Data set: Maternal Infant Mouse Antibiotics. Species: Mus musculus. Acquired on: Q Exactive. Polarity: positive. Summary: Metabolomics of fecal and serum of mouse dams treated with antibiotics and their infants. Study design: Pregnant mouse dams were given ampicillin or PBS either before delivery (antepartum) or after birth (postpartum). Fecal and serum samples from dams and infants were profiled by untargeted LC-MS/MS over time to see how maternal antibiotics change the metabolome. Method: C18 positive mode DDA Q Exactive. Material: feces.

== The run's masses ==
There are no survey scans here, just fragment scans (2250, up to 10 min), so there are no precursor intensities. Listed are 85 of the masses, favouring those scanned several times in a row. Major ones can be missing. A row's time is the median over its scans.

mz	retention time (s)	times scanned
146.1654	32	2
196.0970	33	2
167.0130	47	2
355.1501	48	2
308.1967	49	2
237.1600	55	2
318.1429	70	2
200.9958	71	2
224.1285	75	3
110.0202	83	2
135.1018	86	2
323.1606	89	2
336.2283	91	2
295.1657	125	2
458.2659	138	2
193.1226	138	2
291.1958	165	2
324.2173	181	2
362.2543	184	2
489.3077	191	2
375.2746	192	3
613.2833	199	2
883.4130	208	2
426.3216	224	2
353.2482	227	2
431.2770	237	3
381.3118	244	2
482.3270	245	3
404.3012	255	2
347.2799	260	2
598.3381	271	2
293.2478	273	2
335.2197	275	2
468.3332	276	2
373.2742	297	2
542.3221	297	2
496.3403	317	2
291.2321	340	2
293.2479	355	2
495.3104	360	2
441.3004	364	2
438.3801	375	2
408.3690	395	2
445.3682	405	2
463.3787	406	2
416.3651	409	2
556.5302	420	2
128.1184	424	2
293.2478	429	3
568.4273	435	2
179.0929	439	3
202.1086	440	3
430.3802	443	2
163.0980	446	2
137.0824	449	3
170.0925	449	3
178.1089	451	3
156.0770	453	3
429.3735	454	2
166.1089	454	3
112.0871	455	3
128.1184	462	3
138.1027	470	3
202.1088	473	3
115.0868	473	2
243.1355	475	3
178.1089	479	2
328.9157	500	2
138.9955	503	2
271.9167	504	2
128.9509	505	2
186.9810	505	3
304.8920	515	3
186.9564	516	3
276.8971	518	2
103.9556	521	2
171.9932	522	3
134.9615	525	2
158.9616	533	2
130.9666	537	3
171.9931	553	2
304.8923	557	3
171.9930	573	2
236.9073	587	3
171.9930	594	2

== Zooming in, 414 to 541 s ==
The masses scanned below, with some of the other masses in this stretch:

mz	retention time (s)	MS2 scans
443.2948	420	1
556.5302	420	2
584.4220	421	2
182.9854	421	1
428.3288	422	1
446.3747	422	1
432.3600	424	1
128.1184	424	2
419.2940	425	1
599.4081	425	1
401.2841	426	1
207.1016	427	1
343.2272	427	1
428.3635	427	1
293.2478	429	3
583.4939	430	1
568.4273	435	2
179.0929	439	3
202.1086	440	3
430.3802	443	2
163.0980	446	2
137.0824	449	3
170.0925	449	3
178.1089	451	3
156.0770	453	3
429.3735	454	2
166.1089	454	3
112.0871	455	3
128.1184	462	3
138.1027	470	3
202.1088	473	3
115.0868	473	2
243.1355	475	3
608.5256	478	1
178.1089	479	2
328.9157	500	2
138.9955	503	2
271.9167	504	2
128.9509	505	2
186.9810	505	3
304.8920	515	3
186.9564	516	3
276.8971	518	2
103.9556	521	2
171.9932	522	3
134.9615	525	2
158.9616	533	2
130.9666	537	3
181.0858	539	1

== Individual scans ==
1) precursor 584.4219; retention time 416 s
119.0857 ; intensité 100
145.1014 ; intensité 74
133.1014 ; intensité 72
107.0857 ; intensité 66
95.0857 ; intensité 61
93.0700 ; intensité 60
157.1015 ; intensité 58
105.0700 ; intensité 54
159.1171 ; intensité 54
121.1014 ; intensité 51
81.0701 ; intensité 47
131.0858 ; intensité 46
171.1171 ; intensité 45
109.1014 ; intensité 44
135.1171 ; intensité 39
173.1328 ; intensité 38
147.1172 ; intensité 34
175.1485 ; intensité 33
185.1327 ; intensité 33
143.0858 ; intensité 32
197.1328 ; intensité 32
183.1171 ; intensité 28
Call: By mass alone: 173.1328 C13H17+, 171.1171 C13H15+, 159.1171 C12H15+, 157.1015 C12H13+, 147.1172 C11H15+, 145.1014 C11H13+, 143.0858 C11H11+, 135.1171 C10H15+, 133.1014 C10H13+, 131.0858 C10H11+, 119.0857 C9H11+, 109.1014 C8H13+, 107.0857 C8H11+, 105.0700 C8H9+, 95.0857 C7H11+, 93.0700 C7H9+, 81.0701 C6H9+.

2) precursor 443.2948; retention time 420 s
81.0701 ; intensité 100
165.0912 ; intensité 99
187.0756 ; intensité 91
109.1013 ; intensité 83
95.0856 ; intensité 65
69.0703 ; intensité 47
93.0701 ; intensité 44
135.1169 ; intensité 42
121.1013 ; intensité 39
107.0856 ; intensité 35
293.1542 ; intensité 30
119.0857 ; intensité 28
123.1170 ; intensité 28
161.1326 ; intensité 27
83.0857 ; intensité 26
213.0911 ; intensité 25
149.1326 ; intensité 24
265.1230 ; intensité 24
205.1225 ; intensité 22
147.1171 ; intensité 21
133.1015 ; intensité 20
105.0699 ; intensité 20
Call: Best ion formula, uncertain: C31H39O2+. Estimated probability 0.87. Likely class: Prenol lipids.
Candidates, with the chance of each: 0.08 CC(=CCCC(C)=CCC1=C(C)C(=O)c2ccccc2C1=O)CCC=C(C)CCC1OC1(C)C as [M+H-H2O]+ | 0.08 omega-hydroxymenaquinone-4, CC(=CCCC(C)=CCCC(C)=CCCC(C)=CCC1=C(C)C(=O)c2ccccc2C1=O)CO as [M+H-H2O]+ | 0.06 CC(C)=CCCC(C)=CCCC(C)=CC=CC(C)=CCC1=C(C)C(=O)c2ccccc2C1=O as [M+H]+ (in silico) | 0.78 something else
Peaks: 69.0703 C5H9+ | 81.0701 C6H9+ | 83.0857 C6H11+ | 93.0701 C7H9+ | 95.0856 C7H11+ | 105.0699 C8H9+ | 107.0856 C8H11+ | 109.1013 C8H13+ | 119.0857 C9H11+ | 123.1170 C9H15+ | 133.1015 C10H13+ | 135.1169 C10H15+ | 147.1171 C11H15+ | 149.1326 C11H17+ | 161.1326 C12H17+ | 165.0912 C10H13O2+ | 187.0756 C12H11O2+ | 205.1225 C13H17O2+ | 213.0911 C14H13O2+ | 265.1230 C18H17O2+ | 293.1542 C20H21O2+

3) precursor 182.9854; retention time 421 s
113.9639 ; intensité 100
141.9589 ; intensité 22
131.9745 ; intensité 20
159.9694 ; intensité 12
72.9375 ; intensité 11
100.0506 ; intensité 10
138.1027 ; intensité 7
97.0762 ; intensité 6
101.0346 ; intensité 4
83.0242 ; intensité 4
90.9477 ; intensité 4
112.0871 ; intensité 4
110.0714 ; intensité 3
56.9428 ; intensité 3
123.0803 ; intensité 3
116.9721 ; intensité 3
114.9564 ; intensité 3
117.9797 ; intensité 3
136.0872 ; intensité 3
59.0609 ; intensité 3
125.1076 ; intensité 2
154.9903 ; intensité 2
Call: Reads as inorganic or metal-containing ion. Estimated probability 0.80.

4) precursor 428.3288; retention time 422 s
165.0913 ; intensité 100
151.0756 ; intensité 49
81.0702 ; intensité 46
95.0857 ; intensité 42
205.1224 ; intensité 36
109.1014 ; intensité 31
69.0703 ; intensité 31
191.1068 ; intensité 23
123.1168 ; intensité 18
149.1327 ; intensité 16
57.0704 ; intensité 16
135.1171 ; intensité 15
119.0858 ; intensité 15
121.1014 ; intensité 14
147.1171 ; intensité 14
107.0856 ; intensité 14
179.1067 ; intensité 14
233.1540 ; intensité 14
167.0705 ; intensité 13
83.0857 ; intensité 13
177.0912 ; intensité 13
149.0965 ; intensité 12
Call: By mass alone: 167.0705 C9H11O3+, 165.0913 C10H13O2+, 151.0756 C9H11O2+, 149.1327 C11H17+, 149.0965 C10H13O+, 147.1171 C11H15+, 135.1171 C10H15+, 123.1168 C9H15+, 119.0858 C9H11+, 109.1014 C8H13+, 107.0856 C8H11+, 95.0857 C7H11+, 83.0857 C6H11+, 81.0702 C6H9+, 69.0703 C5H9+, 57.0704 C4H9+. Ranked ion formulas (unconfirmed): C24H47NO3P+, score 0.20.

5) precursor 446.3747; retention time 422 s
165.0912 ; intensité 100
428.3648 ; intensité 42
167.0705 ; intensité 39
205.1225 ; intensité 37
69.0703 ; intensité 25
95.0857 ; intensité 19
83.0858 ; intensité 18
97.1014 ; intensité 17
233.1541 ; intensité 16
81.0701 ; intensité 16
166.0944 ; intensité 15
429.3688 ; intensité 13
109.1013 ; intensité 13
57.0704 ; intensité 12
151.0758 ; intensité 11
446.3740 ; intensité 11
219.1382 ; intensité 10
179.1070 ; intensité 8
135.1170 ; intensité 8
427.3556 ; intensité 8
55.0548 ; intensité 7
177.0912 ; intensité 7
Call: Losses from the precursor: H2O to 428.3648. By mass alone: 167.0705 C9H11O3+, 165.0912 C10H13O2+, 151.0758 C9H11O2+, 135.1170 C10H15+, 109.1013 C8H13+, 97.1014 C7H13+, 95.0857 C7H11+, 83.0858 C6H11+, 81.0701 C6H9+, 69.0703 C5H9+, 57.0704 C4H9+, 55.0548 C4H7+.

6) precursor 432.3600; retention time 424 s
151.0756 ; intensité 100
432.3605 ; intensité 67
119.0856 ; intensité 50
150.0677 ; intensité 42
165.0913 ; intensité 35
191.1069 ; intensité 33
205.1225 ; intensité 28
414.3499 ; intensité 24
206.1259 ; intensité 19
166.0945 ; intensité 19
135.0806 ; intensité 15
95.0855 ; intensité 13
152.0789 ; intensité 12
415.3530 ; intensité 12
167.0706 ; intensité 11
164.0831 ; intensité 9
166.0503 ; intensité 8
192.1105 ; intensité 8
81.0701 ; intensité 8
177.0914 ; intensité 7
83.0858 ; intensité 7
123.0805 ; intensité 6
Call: Losses from the precursor: H2O to 414.3499. By mass alone: 167.0706 C9H11O3+, 165.0913 C10H13O2+, 151.0756 C9H11O2+, 135.0806 C9H11O+, 123.0805 C8H11O+, 119.0856 C9H11+, 95.0855 C7H11+, 83.0858 C6H11+, 81.0701 C6H9+. Ranked ion formulas (unconfirmed): C24H51NO3P+, score 0.15.

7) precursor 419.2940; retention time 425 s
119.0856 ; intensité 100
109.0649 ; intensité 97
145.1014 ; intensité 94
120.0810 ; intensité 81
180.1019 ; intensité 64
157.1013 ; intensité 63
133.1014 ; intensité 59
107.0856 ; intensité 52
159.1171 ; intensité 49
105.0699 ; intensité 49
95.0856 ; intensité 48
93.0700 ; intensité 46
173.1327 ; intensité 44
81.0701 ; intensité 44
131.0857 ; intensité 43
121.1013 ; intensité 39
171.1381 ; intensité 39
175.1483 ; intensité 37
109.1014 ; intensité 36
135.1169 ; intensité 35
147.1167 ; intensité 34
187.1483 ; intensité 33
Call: By mass alone: 173.1327 C13H17+, 171.1381 C10H19O2+, 159.1171 C12H15+, 157.1013 C12H13+, 147.1167 C11H15+, 145.1014 C11H13+, 135.1169 C10H15+, 133.1014 C10H13+, 131.0857 C10H11+, 120.0810 C8H10N+, 119.0856 C9H11+, 109.1014 C8H13+, 109.0649 C7H9O+, 107.0856 C8H11+, 105.0699 C8H9+, 95.0856 C7H11+, 93.0700 C7H9+, 81.0701 C6H9+. Often a marker: 120.0810 (phenylalanine immonium); isomers are possible. Ranked ion formulas (unconfirmed): C21H43N2O4S+, score 0.40; C29H39O2+, score 0.18.

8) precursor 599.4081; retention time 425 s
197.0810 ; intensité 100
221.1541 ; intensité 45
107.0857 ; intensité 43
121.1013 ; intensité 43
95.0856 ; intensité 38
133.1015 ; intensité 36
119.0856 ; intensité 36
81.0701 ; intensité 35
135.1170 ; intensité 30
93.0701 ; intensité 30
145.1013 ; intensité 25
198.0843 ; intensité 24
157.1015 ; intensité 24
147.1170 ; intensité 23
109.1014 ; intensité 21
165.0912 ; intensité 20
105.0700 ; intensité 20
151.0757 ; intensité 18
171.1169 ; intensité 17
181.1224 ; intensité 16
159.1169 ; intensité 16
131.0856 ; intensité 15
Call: Ion formula C40H55O4+; adduct and structure open. Estimated probability 0.91. Likely class: Prenol lipids.
Peaks: 81.0701 C6H9+ | 93.0701 C7H9+ | 95.0856 C7H11+ | 105.0700 C8H9+ | 107.0857 C8H11+ | 109.1014 C8H13+ | 119.0856 C9H11+ | 131.0856 C10H11+ | 133.1015 C10H13+ | 135.1170 C10H15+ | 145.1013 C11H13+ | 147.1170 C11H15+ | 151.0757 C9H11O2+ | 157.1015 C12H13+ | 159.1169 C12H15+ | 165.0912 C10H13O2+ | 171.1169 C13H15+ | 181.1224 C11H17O2+ | 197.0810 C10H13O4+ | 221.1541 C14H21O2+

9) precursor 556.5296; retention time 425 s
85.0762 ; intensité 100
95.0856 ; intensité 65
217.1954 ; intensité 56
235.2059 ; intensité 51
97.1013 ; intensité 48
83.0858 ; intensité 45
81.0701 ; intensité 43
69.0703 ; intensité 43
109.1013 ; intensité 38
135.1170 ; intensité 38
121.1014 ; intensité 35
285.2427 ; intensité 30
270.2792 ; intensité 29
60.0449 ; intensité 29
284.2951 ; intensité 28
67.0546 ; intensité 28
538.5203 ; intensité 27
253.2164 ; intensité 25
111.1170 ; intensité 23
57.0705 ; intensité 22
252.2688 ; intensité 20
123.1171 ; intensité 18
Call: C34H70NO4+; most likely C34H69NO4 as [M+H]+. No structure assigned. Estimated probability 0.73.
Peaks: 57.0705 C4H9+ | 60.0449 C2H6NO+ | 67.0546 C5H7+ | 69.0703 C5H9+ | 81.0701 C6H9+ | 83.0858 C6H11+ | 95.0856 C7H11+ | 97.1013 C7H13+ | 109.1013 C8H13+ | 111.1170 C8H15+ | 123.1171 C9H15+ | 135.1170 C10H15+ | 217.1954 C16H25+ | 235.2059 C16H27O+ | 252.2688 C17H34N+ | 253.2164 C16H29O2+ | 270.2792 C17H36NO+ | 284.2951 C18H38NO+ | 285.2427 C17H33O3+ | 538.5203 C34H68NO3+

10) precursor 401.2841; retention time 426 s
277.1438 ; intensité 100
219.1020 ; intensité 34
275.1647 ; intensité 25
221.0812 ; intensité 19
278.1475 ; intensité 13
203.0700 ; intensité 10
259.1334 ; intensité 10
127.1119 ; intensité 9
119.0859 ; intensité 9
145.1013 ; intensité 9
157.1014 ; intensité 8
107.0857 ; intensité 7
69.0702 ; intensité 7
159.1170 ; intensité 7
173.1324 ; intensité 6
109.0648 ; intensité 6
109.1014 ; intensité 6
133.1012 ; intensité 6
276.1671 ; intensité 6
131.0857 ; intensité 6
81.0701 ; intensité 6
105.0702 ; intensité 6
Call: By mass alone: 173.1324 C13H17+, 159.1170 C12H15+, 157.1014 C12H13+, 145.1013 C11H13+, 133.1012 C10H13+, 131.0857 C10H11+, 127.1119 C8H15O+, 119.0859 C9H11+, 109.1014 C8H13+, 109.0648 C7H9O+, 107.0857 C8H11+, 105.0702 C8H9+, 81.0701 C6H9+, 69.0702 C5H9+.

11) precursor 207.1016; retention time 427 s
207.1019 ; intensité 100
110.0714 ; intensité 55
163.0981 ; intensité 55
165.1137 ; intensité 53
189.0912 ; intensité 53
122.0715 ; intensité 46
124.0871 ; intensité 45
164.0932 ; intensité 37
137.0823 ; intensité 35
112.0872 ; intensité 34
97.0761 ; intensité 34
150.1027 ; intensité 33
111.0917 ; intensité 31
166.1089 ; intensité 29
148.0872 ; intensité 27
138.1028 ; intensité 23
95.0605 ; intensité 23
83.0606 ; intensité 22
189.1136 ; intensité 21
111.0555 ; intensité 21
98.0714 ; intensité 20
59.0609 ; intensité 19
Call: Losses from the precursor: H2O to 189.0912. By mass alone: 150.1027 C8H12N3+, 148.0872 C8H10N3+, 138.1028 C7H12N3+, 112.0872 C5H10N3+, 111.0917 C6H11N2+, 98.0714 C4H8N3+, 97.0761 C5H9N2+, 83.0606 C4H7N2+, 59.0609 C2H7N2+.

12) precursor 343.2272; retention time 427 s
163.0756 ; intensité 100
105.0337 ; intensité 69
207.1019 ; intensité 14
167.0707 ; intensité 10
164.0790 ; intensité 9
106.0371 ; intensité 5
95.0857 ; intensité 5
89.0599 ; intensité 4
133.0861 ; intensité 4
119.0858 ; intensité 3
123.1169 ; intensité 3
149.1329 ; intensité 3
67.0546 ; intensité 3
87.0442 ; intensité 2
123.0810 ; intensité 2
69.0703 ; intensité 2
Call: C22H31O3+; most likely C22H30O3 as [M+H]+. No structure assigned. Estimated probability 0.70.
Peaks: 95.0857 C7H11+ | 105.0337 C7H5O+ | 163.0756 C10H11O2+ | 167.0707 C9H11O3+ | 207.1019 C12H15O3+

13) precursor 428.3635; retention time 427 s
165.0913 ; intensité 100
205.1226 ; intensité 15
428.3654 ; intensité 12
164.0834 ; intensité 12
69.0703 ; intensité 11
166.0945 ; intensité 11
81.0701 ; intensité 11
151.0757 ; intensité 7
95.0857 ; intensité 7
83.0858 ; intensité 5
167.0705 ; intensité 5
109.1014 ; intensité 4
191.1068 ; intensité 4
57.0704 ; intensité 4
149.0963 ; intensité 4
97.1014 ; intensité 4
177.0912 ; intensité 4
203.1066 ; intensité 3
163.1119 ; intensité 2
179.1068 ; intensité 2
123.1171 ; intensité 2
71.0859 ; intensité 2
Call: By mass alone: 165.0913 C10H13O2+, 151.0757 C9H11O2+, 95.0857 C7H11+, 83.0858 C6H11+, 81.0701 C6H9+, 69.0703 C5H9+.

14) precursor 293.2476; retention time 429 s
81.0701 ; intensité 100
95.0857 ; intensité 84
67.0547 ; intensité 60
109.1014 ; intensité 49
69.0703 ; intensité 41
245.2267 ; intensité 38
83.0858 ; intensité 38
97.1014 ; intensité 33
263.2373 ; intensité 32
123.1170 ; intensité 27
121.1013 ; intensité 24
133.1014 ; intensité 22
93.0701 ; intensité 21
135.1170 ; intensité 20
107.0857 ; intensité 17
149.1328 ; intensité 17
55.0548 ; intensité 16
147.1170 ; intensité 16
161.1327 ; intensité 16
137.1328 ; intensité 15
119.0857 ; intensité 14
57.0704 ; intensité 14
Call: A weak lead: FA 18:3 methyl ester, C19H32O2, [M+H]+. Estimated probability 0.81.
Peaks: 55.0548 C4H7+ | 57.0704 C4H9+ | 67.0547 C5H7+ | 69.0703 C5H9+ | 81.0701 C6H9+ | 83.0858 C6H11+ | 93.0701 C7H9+ | 95.0857 C7H11+ | 97.1014 C7H13+ | 107.0857 C8H11+ | 109.1014 C8H13+ | 119.0857 C9H11+ | 123.1170 C9H15+ | 133.1014 C10H13+ | 135.1170 C10H15+ | 137.1328 C10H17+ | 147.1170 C11H15+ | 149.1328 C11H17+ | 161.1327 C12H17+ | 245.2267 C18H29+ | 263.2373 C18H31O+

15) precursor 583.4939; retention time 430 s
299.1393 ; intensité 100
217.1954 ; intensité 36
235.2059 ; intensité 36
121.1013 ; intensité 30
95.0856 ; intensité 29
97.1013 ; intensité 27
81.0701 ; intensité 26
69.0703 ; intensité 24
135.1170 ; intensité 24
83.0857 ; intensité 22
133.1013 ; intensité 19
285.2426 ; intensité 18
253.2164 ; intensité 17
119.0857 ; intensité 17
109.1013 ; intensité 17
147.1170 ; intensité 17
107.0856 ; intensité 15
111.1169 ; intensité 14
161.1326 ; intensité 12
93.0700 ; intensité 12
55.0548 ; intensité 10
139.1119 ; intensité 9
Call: By mass alone: 161.1326 C12H17+, 147.1170 C11H15+, 139.1119 C9H15O+, 135.1170 C10H15+, 133.1013 C10H13+, 119.0857 C9H11+, 111.1169 C8H15+, 109.1013 C8H13+, 107.0856 C8H11+, 97.1013 C7H13+, 95.0856 C7H11+, 93.0700 C7H9+, 83.0857 C6H11+, 81.0701 C6H9+, 69.0703 C5H9+, 55.0548 C4H7+.

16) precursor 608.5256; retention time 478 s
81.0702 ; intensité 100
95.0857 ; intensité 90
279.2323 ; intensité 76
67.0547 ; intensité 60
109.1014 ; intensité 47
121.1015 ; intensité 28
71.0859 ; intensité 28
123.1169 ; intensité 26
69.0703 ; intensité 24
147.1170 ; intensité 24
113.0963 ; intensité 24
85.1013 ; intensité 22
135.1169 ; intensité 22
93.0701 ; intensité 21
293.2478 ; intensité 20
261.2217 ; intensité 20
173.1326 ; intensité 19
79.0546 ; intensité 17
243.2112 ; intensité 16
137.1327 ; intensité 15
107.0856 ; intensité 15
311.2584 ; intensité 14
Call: C37H70NO5+; most likely C37H66O5 as [M+NH4]+. No structure assigned. Estimated probability 0.90.
Peaks: 67.0547 C5H7+ | 69.0703 C5H9+ | 71.0859 C5H11+ | 79.0546 C6H7+ | 81.0702 C6H9+ | 85.1013 C6H13+ | 93.0701 C7H9+ | 95.0857 C7H11+ | 107.0856 C8H11+ | 109.1014 C8H13+ | 113.0963 C7H13O+ | 123.1169 C9H15+ | 135.1169 C10H15+ | 137.1327 C10H17+ | 147.1170 C11H15+ | 173.1326 C13H17+ | 243.2112 C18H27+ | 261.2217 C18H29O+ | 279.2323 C18H31O2+ | 293.2478 C19H33O2+ | 311.2584 C19H35O3+

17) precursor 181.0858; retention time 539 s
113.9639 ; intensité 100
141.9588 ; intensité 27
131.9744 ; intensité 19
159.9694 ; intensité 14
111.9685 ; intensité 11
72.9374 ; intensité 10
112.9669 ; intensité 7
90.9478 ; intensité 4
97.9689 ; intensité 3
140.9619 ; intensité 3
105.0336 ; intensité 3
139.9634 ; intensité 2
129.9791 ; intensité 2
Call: Best ion formula, uncertain: C10H13O3+. Much of the strong signal is not assigned to this ion.

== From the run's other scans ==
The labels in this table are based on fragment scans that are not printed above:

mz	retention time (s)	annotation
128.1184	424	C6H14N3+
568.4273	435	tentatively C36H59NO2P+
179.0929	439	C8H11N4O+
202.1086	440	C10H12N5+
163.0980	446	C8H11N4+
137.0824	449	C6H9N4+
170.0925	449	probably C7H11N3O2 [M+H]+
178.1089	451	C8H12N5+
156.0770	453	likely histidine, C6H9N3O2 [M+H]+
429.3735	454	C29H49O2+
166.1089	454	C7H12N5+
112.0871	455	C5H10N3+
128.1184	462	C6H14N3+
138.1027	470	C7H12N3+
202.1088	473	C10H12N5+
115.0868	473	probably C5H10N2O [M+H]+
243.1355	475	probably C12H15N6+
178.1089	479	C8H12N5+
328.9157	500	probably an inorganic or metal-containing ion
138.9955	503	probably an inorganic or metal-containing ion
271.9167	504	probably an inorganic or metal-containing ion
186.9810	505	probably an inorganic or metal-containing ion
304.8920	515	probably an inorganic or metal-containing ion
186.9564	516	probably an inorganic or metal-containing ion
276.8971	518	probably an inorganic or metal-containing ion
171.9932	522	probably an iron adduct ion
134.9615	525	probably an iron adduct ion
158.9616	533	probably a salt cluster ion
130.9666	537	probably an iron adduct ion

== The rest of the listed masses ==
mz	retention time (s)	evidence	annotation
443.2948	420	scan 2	tentatively C31H39O2+
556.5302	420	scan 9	probably C34H69NO4 [M+H]+
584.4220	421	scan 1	no label
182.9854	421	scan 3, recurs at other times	probably an inorganic or metal-containing ion (perhaps background, or a peak's tail)
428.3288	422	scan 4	no label
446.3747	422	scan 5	no label
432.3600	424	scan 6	no label
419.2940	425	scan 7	no label
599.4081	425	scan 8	C40H55O4+
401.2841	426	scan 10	no label
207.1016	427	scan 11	no label
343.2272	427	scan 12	probably C22H30O3 [M+H]+
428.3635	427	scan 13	no label
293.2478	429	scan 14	tentatively FA 18:3 methyl ester, C19H32O2 [M+H]+
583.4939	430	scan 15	no label
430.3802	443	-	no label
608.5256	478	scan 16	probably C37H66O5 [M+NH4]+
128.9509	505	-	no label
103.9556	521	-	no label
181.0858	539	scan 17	tentatively C10H13O3+ (the spectrum may be mixed)